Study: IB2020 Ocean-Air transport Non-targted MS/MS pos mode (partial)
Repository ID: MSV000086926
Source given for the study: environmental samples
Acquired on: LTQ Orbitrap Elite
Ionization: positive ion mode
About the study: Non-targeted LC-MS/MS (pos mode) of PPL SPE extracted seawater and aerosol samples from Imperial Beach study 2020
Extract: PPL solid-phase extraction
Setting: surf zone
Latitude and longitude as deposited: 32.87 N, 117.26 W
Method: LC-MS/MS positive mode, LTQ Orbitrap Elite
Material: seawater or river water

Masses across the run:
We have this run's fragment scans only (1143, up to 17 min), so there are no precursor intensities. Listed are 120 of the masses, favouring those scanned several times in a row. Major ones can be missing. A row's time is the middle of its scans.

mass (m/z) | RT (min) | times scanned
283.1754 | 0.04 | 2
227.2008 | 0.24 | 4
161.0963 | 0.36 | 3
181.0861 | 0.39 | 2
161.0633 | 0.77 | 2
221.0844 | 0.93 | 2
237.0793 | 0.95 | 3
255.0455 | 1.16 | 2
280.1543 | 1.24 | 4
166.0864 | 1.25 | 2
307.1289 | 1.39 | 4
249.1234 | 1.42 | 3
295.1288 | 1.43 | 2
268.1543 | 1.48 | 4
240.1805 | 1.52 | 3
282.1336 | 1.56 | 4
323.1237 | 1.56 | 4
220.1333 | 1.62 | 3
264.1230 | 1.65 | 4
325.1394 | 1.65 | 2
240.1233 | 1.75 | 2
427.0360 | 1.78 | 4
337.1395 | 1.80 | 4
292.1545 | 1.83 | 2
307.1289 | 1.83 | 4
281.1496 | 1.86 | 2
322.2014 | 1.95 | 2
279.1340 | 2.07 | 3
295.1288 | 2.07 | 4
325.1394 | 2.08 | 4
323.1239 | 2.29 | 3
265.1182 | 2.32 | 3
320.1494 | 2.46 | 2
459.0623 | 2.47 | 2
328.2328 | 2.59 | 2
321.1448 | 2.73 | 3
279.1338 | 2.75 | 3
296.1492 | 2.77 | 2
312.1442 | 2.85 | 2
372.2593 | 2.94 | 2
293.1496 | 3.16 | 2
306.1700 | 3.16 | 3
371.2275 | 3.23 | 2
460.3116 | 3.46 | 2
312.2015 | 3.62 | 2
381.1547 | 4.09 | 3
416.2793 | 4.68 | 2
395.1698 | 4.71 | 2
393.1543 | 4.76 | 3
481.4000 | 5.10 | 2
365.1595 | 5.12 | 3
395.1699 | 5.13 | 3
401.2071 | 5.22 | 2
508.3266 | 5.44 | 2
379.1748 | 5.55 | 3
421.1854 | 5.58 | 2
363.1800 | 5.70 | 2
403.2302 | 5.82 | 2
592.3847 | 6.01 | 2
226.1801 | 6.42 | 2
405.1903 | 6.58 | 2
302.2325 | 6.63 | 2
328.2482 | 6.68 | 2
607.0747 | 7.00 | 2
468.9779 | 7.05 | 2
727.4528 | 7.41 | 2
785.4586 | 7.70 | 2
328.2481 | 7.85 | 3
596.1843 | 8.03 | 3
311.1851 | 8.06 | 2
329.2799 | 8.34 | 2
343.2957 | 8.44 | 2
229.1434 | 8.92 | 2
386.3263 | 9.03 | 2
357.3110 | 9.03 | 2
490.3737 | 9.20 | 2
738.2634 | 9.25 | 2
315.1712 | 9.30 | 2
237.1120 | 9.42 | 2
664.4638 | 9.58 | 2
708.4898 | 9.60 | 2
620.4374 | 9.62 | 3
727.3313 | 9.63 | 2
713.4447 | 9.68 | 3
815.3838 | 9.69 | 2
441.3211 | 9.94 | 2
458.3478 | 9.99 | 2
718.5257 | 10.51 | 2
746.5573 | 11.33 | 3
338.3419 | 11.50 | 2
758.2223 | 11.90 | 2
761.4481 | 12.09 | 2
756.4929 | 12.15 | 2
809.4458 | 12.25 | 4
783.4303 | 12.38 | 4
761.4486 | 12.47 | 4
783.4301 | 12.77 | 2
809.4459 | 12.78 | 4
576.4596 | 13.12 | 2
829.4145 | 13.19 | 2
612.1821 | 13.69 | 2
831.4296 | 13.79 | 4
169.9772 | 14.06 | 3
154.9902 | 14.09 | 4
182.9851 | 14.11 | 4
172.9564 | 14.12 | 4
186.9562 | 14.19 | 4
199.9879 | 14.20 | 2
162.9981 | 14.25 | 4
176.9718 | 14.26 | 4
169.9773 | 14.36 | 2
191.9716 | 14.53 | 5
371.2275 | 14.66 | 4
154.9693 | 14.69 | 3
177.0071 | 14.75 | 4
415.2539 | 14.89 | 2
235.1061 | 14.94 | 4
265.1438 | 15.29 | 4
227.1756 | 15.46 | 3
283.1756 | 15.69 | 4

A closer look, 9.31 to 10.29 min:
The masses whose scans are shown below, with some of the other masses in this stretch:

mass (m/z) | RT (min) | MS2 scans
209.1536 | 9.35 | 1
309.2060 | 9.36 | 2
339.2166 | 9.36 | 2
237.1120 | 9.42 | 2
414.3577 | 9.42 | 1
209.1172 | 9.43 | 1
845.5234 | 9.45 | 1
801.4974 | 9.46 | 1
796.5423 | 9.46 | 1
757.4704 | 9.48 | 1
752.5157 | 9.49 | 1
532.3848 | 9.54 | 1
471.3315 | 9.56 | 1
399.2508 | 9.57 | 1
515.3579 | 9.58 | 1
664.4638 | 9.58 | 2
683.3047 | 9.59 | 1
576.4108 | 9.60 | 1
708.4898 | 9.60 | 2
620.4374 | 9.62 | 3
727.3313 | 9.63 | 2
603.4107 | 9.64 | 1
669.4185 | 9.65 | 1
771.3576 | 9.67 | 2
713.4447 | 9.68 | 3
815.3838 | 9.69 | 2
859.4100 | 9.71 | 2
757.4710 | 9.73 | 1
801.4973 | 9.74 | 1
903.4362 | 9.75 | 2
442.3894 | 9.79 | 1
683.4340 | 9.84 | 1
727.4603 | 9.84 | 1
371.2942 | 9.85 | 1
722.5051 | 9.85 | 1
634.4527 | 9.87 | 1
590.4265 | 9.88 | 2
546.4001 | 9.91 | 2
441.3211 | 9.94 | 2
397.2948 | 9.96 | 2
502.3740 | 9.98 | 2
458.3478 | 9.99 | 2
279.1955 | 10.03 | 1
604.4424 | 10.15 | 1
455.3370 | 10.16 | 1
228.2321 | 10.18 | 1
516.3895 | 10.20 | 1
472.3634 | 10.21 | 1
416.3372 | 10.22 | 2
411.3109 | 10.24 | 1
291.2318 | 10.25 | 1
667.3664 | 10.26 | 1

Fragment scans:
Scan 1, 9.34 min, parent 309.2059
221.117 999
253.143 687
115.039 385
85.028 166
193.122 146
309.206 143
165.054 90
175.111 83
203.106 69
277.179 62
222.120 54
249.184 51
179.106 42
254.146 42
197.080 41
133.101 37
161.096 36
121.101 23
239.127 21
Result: Assigned product ions: 253.143 C14H21O4+, 221.117 C13H17O3+, 115.039 C5H7O3+. Composition C18H29O4+; not identified further.

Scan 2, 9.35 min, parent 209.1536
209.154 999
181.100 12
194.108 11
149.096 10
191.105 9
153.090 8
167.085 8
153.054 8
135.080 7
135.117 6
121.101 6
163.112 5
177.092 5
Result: Mass differences fit C2H6O to 163.112, C4H8 to 153.090. Ion C13H21O2+, likely [M+H]+ of C13H20O2; structure open.

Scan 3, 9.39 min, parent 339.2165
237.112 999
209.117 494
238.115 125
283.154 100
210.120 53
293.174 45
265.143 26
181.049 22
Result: Fragment formulas: 237.112 C13H17O4+, 209.117 C12H17O3+. Composition C19H31O5+; not identified further.

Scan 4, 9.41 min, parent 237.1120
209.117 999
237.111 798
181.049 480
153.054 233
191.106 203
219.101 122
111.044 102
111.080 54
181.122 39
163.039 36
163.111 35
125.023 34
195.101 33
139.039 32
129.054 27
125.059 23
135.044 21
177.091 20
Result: Composition C13H17O4+; not identified further.

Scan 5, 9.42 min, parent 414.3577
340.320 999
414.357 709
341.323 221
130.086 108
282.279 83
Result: Composition C24H48NO4+; not identified further.

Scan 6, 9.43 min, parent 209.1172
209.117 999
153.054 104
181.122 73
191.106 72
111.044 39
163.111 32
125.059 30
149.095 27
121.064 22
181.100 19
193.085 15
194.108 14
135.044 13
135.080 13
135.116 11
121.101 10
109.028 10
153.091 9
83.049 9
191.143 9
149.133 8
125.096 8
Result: Composition C12H17O3+; not identified further.

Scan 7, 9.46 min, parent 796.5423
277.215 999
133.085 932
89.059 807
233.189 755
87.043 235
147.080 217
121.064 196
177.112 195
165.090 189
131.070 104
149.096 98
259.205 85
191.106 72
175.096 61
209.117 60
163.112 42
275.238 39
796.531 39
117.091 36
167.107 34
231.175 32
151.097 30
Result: Assigned product ions: 277.215 C18H29O2+, 233.189 C16H25O+, 133.085 C6H13O3+, 89.059 C4H9O2+. Ion C40H78NO14+, likely [M+NH4]+ of C40H74O14; structure open.
Candidates for C40H74O14 [M+NH4]+, with the chance of each: Triton X-100.13, CC(C)(C)CC(C)(C)c1ccc(OCCOCCOCCOCCOCCOCCOCCOCCOCCOCCOCCOCCOCCO)cc1 46%; CCCCCCCCc1ccc(OCCOCCOCCOCCOCCOCCOCCOCCOCCOCCOCCOCCOCCO)cc1 13%; none of these 41%

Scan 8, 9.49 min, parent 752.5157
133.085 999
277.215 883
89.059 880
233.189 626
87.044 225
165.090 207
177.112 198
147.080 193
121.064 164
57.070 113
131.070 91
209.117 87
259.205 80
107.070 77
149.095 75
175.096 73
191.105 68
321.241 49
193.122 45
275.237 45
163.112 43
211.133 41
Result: Ion C38H74NO13+, likely [M+NH4]+ of C38H70O13; structure open.
Candidates for C38H70O13 [M+NH4]+, with the chance of each: CC(C)(C)CC(C)(C)c1ccc(OCCOCCOCCOCCOCCOCCOCCOCCOCCOCCOCCOCCO)cc1 48%; CCCCCCCCc1ccc(OCCOCCOCCOCCOCCOCCOCCOCCOCCOCCOCCOCCO)cc1 12%; none of these 40%

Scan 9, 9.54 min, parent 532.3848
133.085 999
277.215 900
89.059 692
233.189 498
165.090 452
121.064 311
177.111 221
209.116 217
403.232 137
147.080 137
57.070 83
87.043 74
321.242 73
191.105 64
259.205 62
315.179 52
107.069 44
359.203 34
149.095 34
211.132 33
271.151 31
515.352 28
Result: Likely CC(C)(C)CC(C)(C)c1ccc(OCCOCCOCCOCCOCCOCCOCCO)cc1 (C28H50O8, [M+NH4]+). Likely class: Benzene and substituted derivatives.
Candidates for C28H50O8 [M+NH4]+, with the chance of each: CC(C)(C)CC(C)(C)c1ccc(OCCOCCOCCOCCOCCOCCOCCO)cc1 74%; none of these 26%

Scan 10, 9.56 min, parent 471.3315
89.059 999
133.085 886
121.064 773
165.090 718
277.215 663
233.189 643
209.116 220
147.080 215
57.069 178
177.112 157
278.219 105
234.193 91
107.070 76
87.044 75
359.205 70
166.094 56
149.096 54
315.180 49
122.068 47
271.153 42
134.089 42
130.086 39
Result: Assigned ions: 277.215 C18H29O2+, 233.189 C16H25O+, 165.090 C10H13O2+, 121.064 C8H9O+. [M+H]+ of C26H46O7; best candidate, uncertain: CC(C)(C)CC(C)(C)c1ccc(OCCOCCOCCOCCOCCOCCO)cc1. Likely class: Benzene and substituted derivatives.
Candidates for C26H46O7 [M+H]+, with the chance of each: CC(C)(C)CC(C)(C)c1ccc(OCCOCCOCCOCCOCCOCCO)cc1 64%; none of these 36%

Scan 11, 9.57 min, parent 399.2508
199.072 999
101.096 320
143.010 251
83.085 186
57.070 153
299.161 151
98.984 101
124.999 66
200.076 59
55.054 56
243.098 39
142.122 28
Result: Putatively Tri(butoxyethyl)phosphate (C18H39O7P, [M+H]+): O=P(OCCOCCCC)(OCCOCCCC)OCCOCCCC

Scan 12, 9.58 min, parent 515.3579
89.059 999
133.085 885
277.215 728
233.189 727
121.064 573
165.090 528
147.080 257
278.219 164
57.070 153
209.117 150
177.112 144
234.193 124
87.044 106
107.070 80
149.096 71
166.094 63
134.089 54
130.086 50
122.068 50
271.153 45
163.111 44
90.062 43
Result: Appears at about the same time as scan 9, and the two masses fit one molecule, C28H50O8, as [M+NH4]+ there and [M+H]+ here. Likely CC(C)(C)CC(C)(C)c1ccc(OCCOCCOCCOCCOCCOCCOCCO)cc1 (C28H50O8, [M+H]+). Likely class: Benzene and substituted derivatives.
Candidates for C28H50O8 [M+H]+, with the chance of each: CC(C)(C)CC(C)(C)c1ccc(OCCOCCOCCOCCOCCOCCOCCO)cc1 71%; none of these 29%

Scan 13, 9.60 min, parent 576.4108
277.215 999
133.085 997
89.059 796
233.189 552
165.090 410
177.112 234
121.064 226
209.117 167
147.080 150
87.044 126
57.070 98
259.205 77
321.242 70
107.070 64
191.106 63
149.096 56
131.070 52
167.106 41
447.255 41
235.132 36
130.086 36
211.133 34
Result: [M+NH4]+ of C30H54O9; best candidate, uncertain: Anapoe-X-114, CC(C)(C)CC(C)(C)c1ccc(OCCOCCOCCOCCOCCOCCOCCOCCO)cc1.
Candidates for C30H54O9 [M+NH4]+, with the chance of each: Anapoe-X-114, CC(C)(C)CC(C)(C)c1ccc(OCCOCCOCCOCCOCCOCCOCCOCCO)cc1 53%; CCCCCCCCc1ccc(OCCOCCOCCOCCOCCOCCOCCOCCO)cc1 11%; none of these 36%

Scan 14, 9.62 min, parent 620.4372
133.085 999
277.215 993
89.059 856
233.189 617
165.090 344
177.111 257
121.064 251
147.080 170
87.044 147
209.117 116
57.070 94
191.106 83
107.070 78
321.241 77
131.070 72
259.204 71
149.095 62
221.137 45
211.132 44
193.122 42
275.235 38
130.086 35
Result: Assigned product ions: 277.215 C18H29O2+, 233.189 C16H25O+, 177.111 C8H17O4+, 165.090 C10H13O2+, 133.085 C6H13O3+, 89.059 C4H9O2+. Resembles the [M+NH4]+ spectrum of Nonoxynol-9 (CCCCCCCCCc1ccc(OCCOCCOCCOCCOCCOCCOCCOCCOCCO)cc1, m/z 634.4525); the precursor differs by -CH2. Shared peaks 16, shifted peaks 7. Formula C32H58O10, [M+NH4]+. Probably one CH2 fewer (demethylated form or lower homolog); the site is not known. The formula is firmer than the structure.

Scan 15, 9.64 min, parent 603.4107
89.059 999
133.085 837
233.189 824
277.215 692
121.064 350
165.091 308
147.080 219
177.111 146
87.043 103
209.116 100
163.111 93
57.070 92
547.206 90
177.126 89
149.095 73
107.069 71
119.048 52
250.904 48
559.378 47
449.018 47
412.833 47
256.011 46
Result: Comes out with scan 14, and the two masses fit one molecule, C32H58O10, as [M+NH4]+ there and [M+H]+ here. [M+H]+ of C32H58O10; best candidate, uncertain: Igepal CA, CC(C)(C)CC(C)(C)c1ccc(OCCOCCOCCOCCOCCOCCOCCOCCOCCO)cc1. Likely class: Benzene and substituted derivatives.
Candidates for C32H58O10 [M+H]+, with the chance of each: Igepal CA, CC(C)(C)CC(C)(C)c1ccc(OCCOCCOCCOCCOCCOCCOCCOCCOCCO)cc1 55%; none of these 45%

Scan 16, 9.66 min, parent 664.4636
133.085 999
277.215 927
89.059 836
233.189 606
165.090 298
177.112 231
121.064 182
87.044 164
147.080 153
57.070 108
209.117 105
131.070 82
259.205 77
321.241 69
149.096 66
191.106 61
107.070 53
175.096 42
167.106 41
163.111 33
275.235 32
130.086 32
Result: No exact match. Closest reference: Nonoxynol-9, CCCCCCCCCc1ccc(OCCOCCOCCOCCOCCOCCOCCOCCOCCO)cc1 ([M+NH4]+ 634.4525), shifted by +30.0106 (+CH2O). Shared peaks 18, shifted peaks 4. Likely C34H62O11, observed as [M+NH4]+. Treat the relationship as a lead only.

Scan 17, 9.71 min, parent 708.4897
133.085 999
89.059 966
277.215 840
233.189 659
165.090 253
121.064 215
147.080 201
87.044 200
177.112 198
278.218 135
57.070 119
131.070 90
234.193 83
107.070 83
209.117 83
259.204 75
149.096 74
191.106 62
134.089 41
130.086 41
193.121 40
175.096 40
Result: Assigned ions: 277.215 C18H29O2+, 133.085 C6H13O3+, 89.059 C4H9O2+. Ion C36H70NO12+, likely [M+NH4]+ of C36H66O12; structure open.
Candidates for C36H66O12 [M+NH4]+, with the chance of each: Octoxynol-11, CC(C)(C)CC(C)(C)c1ccc(OCCOCCOCCOCCOCCOCCOCCOCCOCCOCCOCCO)cc1 44%; CCCCCCCCc1ccc(OCCOCCOCCOCCOCCOCCOCCOCCOCCOCCOCCO)cc1 20%; none of these 36%

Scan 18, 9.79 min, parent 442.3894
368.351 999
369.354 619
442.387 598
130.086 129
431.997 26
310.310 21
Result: Composition C26H52NO4+; not identified further.

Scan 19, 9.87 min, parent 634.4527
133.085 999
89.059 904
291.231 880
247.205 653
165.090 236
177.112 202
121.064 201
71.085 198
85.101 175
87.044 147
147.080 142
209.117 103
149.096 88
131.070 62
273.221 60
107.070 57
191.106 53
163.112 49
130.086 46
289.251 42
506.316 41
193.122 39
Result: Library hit: Nonoxynol-9; C33H60O10; [M+NH4]+; CCCCCCCCCc1ccc(OCCOCCOCCOCCOCCOCCOCCOCCOCCO)cc1.

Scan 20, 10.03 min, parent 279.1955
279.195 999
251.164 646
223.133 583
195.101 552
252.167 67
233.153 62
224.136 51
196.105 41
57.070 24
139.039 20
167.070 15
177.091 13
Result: Composition C17H27O3+; not identified further.

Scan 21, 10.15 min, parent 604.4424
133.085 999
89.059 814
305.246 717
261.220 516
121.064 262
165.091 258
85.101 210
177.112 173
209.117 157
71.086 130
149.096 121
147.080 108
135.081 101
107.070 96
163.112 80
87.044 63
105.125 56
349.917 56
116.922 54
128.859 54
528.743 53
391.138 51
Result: Peaks explained: 305.246 C20H33O2+, 261.220 C18H29O+, 121.064 C8H9O+. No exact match. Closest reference: Nonoxynol-9, CCCCCCCCCc1ccc(OCCOCCOCCOCCOCCOCCOCCOCCOCCO)cc1 ([M+NH4]+ 634.4525), shifted by -30.0106 (-CH2O). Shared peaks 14, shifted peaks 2. Formula C32H58O9, [M+NH4]+. The link is tentative.

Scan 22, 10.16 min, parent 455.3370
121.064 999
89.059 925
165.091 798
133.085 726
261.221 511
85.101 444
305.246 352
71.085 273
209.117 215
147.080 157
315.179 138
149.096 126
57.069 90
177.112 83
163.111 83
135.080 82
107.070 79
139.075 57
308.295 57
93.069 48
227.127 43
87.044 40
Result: Fragments: 261.221 C18H29O+, 165.091 C10H13O2+, 121.064 C8H9O+, 85.101 C6H13+. Ion C26H47O6+, likely [M+H]+ of C26H46O6; structure open.

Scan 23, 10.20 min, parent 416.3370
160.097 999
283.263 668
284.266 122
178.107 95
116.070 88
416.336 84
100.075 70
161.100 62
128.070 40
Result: Assigned ions: 283.263 C18H35O2+, 178.107 C7H16NO4+, 160.097 C7H14NO3+, 116.070 C5H10NO2+. Ion C23H46NO5+, likely [M+H]+ of C23H45NO5; structure open.

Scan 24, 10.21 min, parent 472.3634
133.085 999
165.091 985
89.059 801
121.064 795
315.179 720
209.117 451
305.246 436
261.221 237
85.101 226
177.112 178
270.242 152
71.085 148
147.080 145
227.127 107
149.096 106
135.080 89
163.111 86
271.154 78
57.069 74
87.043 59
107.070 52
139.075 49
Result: Comes out with scan 22, and the two masses fit one molecule, C26H46O6, as [M+H]+ there and [M+NH4]+ here. So this ion is probably C26H50NO6+.

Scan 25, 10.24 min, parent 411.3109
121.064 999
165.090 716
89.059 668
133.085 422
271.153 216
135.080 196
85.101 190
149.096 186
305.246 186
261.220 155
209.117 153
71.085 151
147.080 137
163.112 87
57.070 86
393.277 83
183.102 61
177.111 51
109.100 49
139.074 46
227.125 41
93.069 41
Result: Assigned ions: 165.090 C10H13O2+, 121.064 C8H9O+. Ion C24H43O5+, likely [M+H]+ of C24H42O5; structure open.

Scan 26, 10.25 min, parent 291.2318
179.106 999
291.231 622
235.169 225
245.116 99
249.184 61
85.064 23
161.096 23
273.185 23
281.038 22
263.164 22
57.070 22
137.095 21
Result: Ion C19H31O2+, likely [M+H]+ of C19H30O2; structure open.
Candidates for C19H30O2 [M+H]+, with the chance of each: 1-(3,5-ditert-butyl-4-hydroxyphenyl)pentan-1-one, CCCCC(=O)c1cc(C(C)(C)C)c(O)c(C(C)(C)C)c1 10%; none of these 90%

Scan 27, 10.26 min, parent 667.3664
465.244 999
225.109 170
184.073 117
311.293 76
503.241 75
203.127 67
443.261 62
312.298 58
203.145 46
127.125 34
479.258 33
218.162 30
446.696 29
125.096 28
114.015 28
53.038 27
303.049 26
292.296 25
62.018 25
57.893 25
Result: Peaks explained: 465.244 C23H38NaO8+, 443.261 C23H39O8+, 311.293 C20H39O2+, 225.109 C10H18NaO4+, 203.127 C10H19O4+. Ion C33H56NaO12+, likely [M+Na]+ of C33H56O12; structure open.
Candidates for C33H56O12 [M+Na]+, with the chance of each: COC(=O)CCCCCCCC(=O)OCC(COC(=O)CCCCCCCC(=O)OC)OC(=O)CCCCCCCC(=O)OC (in silico) 18%; none of these 82%

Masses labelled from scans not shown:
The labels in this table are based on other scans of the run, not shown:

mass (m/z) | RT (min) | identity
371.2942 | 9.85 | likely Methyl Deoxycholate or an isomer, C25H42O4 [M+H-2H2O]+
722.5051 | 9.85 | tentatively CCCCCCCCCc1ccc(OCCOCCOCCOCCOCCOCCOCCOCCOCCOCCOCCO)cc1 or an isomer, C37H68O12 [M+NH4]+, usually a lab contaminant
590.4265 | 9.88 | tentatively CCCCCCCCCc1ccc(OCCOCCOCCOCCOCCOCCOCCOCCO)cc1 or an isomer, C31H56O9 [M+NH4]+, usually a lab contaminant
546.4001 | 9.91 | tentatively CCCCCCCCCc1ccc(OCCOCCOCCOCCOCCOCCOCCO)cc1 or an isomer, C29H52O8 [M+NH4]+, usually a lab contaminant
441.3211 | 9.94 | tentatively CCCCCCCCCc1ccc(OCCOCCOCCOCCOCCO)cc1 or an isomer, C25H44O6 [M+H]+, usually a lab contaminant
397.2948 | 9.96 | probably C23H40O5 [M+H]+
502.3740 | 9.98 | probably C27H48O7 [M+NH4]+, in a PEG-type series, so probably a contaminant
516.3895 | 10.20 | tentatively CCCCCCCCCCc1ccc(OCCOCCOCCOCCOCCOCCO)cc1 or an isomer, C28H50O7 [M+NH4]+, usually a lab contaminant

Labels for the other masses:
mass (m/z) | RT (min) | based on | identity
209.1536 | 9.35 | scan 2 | probably C13H20O2 [M+H]+
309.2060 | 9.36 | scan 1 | C18H29O4+
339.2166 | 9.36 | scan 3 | C19H31O5+
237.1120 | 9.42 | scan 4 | C13H17O4+
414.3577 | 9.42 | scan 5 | C24H48NO4+
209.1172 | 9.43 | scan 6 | C12H17O3+
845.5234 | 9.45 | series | likely a PEG-type polymer or detergent, one of a series with steps of C2H4O
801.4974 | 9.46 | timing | probably [M+Na]+ of the molecule that gives 796.5423 (C40H74O14), in a PEG-type series, so probably a contaminant
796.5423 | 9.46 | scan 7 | probably C40H74O14 [M+NH4]+, in a PEG-type series, so probably a contaminant
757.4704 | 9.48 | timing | probably [M+Na]+ of the molecule that gives 752.5157 (C38H70O13), in a PEG-type series, so probably a contaminant
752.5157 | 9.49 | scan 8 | probably C38H70O13 [M+NH4]+, in a PEG-type series, so probably a contaminant
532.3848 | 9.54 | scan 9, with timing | probably [M+NH4]+ of the molecule that gives 515.3579 (C28H50O8), usually a lab contaminant
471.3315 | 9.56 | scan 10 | tentatively CC(C)(C)CC(C)(C)c1ccc(OCCOCCOCCOCCOCCOCCO)cc1, C26H46O7 [M+H]+, usually a lab contaminant
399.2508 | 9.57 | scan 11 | putatively Tri(butoxyethyl)phosphate, C18H39O7P [M+H]+, usually a lab contaminant
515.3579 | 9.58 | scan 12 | likely CC(C)(C)CC(C)(C)c1ccc(OCCOCCOCCOCCOCCOCCOCCO)cc1, C28H50O8 [M+H]+, usually a lab contaminant
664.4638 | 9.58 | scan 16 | probably C34H62O11 [M+NH4]+, in a PEG-type series, so probably a contaminant
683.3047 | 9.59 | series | likely a PEG-type polymer or detergent, one of a series with steps of C2H4O
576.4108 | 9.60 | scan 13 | tentatively Anapoe-X-114, C30H54O9 [M+NH4]+, usually a lab contaminant
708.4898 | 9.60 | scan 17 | probably C36H66O12 [M+NH4]+, in a PEG-type series, so probably a contaminant
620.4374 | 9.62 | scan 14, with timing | probably [M+NH4]+ of the molecule that gives 603.4107 (tentatively Igepal CA), usually a lab contaminant
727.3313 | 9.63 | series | likely a PEG-type polymer or detergent, one of a series with steps of C2H4O
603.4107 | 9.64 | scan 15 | tentatively Igepal CA, C32H58O10 [M+H]+, usually a lab contaminant
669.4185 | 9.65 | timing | probably [M+Na]+ of the molecule that gives 664.4638 (C34H62O11), in a PEG-type series, so probably a contaminant
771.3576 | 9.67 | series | likely a PEG-type polymer or detergent, one of a series with steps of C2H4O
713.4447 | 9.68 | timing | probably [M+Na]+ of the molecule that gives 708.4898 (C36H66O12), in a PEG-type series, so probably a contaminant
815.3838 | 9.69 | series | likely a PEG-type polymer or detergent, one of a series with steps of C2H4O
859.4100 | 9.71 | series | likely a PEG-type polymer or detergent, one of a series with steps of C2H4O
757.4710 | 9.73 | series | likely a PEG-type polymer or detergent, one of a series with steps of C2H4O
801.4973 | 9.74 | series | likely a PEG-type polymer or detergent, one of a series with steps of C2H4O
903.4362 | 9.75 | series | likely a PEG-type polymer or detergent, one of a series with steps of C2H4O
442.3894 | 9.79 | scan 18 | C26H52NO4+
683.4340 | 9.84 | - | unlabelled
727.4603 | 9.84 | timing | probably [M+Na]+ of the molecule that gives 722.5051 (C37H68O12), usually a lab contaminant
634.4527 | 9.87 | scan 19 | putatively Nonoxynol-9, C33H60O10 [M+NH4]+, usually a lab contaminant
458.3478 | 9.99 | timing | probably [M+NH4]+ of the molecule that gives 441.3211 (tentatively CCCCCCCCCc1ccc(OCCOCCOCCOCCOCCO)cc1 or an isomer), usually a lab contaminant
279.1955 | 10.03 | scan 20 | C17H27O3+
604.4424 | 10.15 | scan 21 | probably C32H58O9 [M+NH4]+
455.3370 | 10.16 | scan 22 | probably C26H46O6 [M+H]+
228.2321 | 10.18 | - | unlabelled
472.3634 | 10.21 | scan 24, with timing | probably [M+NH4]+ of the molecule that gives 455.3370 (C26H46O6)
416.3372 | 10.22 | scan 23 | probably C23H45NO5 [M+H]+
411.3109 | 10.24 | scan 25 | probably C24H42O5 [M+H]+
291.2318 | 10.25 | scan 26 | probably C19H30O2 [M+H]+
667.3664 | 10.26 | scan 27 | probably C33H56O12 [M+Na]+

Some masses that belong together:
- At 9.46 min, 2 masses probably come from one molecule, C40H74O14, in a PEG-type series, so probably a contaminant: 796.5423 [M+NH4]+ and 801.4974 [M+Na]+.
- At 9.49 min, 2 masses probably come from one molecule, C38H70O13, in a PEG-type series, so probably a contaminant: 752.5157 [M+NH4]+ and 757.4704 [M+Na]+.
- At 9.58 min, 2 masses probably come from one molecule, likely CC(C)(C)CC(C)(C)c1ccc(OCCOCCOCCOCCOCCOCCOCCO)cc1 (C28H50O8), usually a lab contaminant: 515.3579 [M+H]+ and 532.3848 [M+NH4]+.
- At 9.58 min, 2 masses probably come from one molecule, C34H62O11, in a PEG-type series, so probably a contaminant: 664.4638 [M+NH4]+ and 669.4185 [M+Na]+.
- At 9.60 min, 2 masses probably come from one molecule, C36H66O12, in a PEG-type series, so probably a contaminant: 708.4898 [M+NH4]+ and 713.4447 [M+Na]+.
- At 9.64 min, 2 masses probably come from one molecule, tentatively Igepal CA (C32H58O10), usually a lab contaminant: 603.4107 [M+H]+ and 620.4374 [M+NH4]+.
- At 9.85 min, 2 masses probably come from one molecule, tentatively CCCCCCCCCc1ccc(OCCOCCOCCOCCOCCOCCOCCOCCOCCOCCOCCO)cc1 or an isomer (C37H68O12), usually a lab contaminant: 722.5051 [M+NH4]+ and 727.4603 [M+Na]+.
- At 9.94 min, 2 masses probably come from one molecule, tentatively CCCCCCCCCc1ccc(OCCOCCOCCOCCOCCO)cc1 or an isomer (C25H44O6), usually a lab contaminant: 441.3211 [M+H]+ and 458.3478 [M+NH4]+.
- At 10.16 min, 2 masses probably come from one molecule, C26H46O6: 455.3370 [M+H]+ and 472.3634 [M+NH4]+.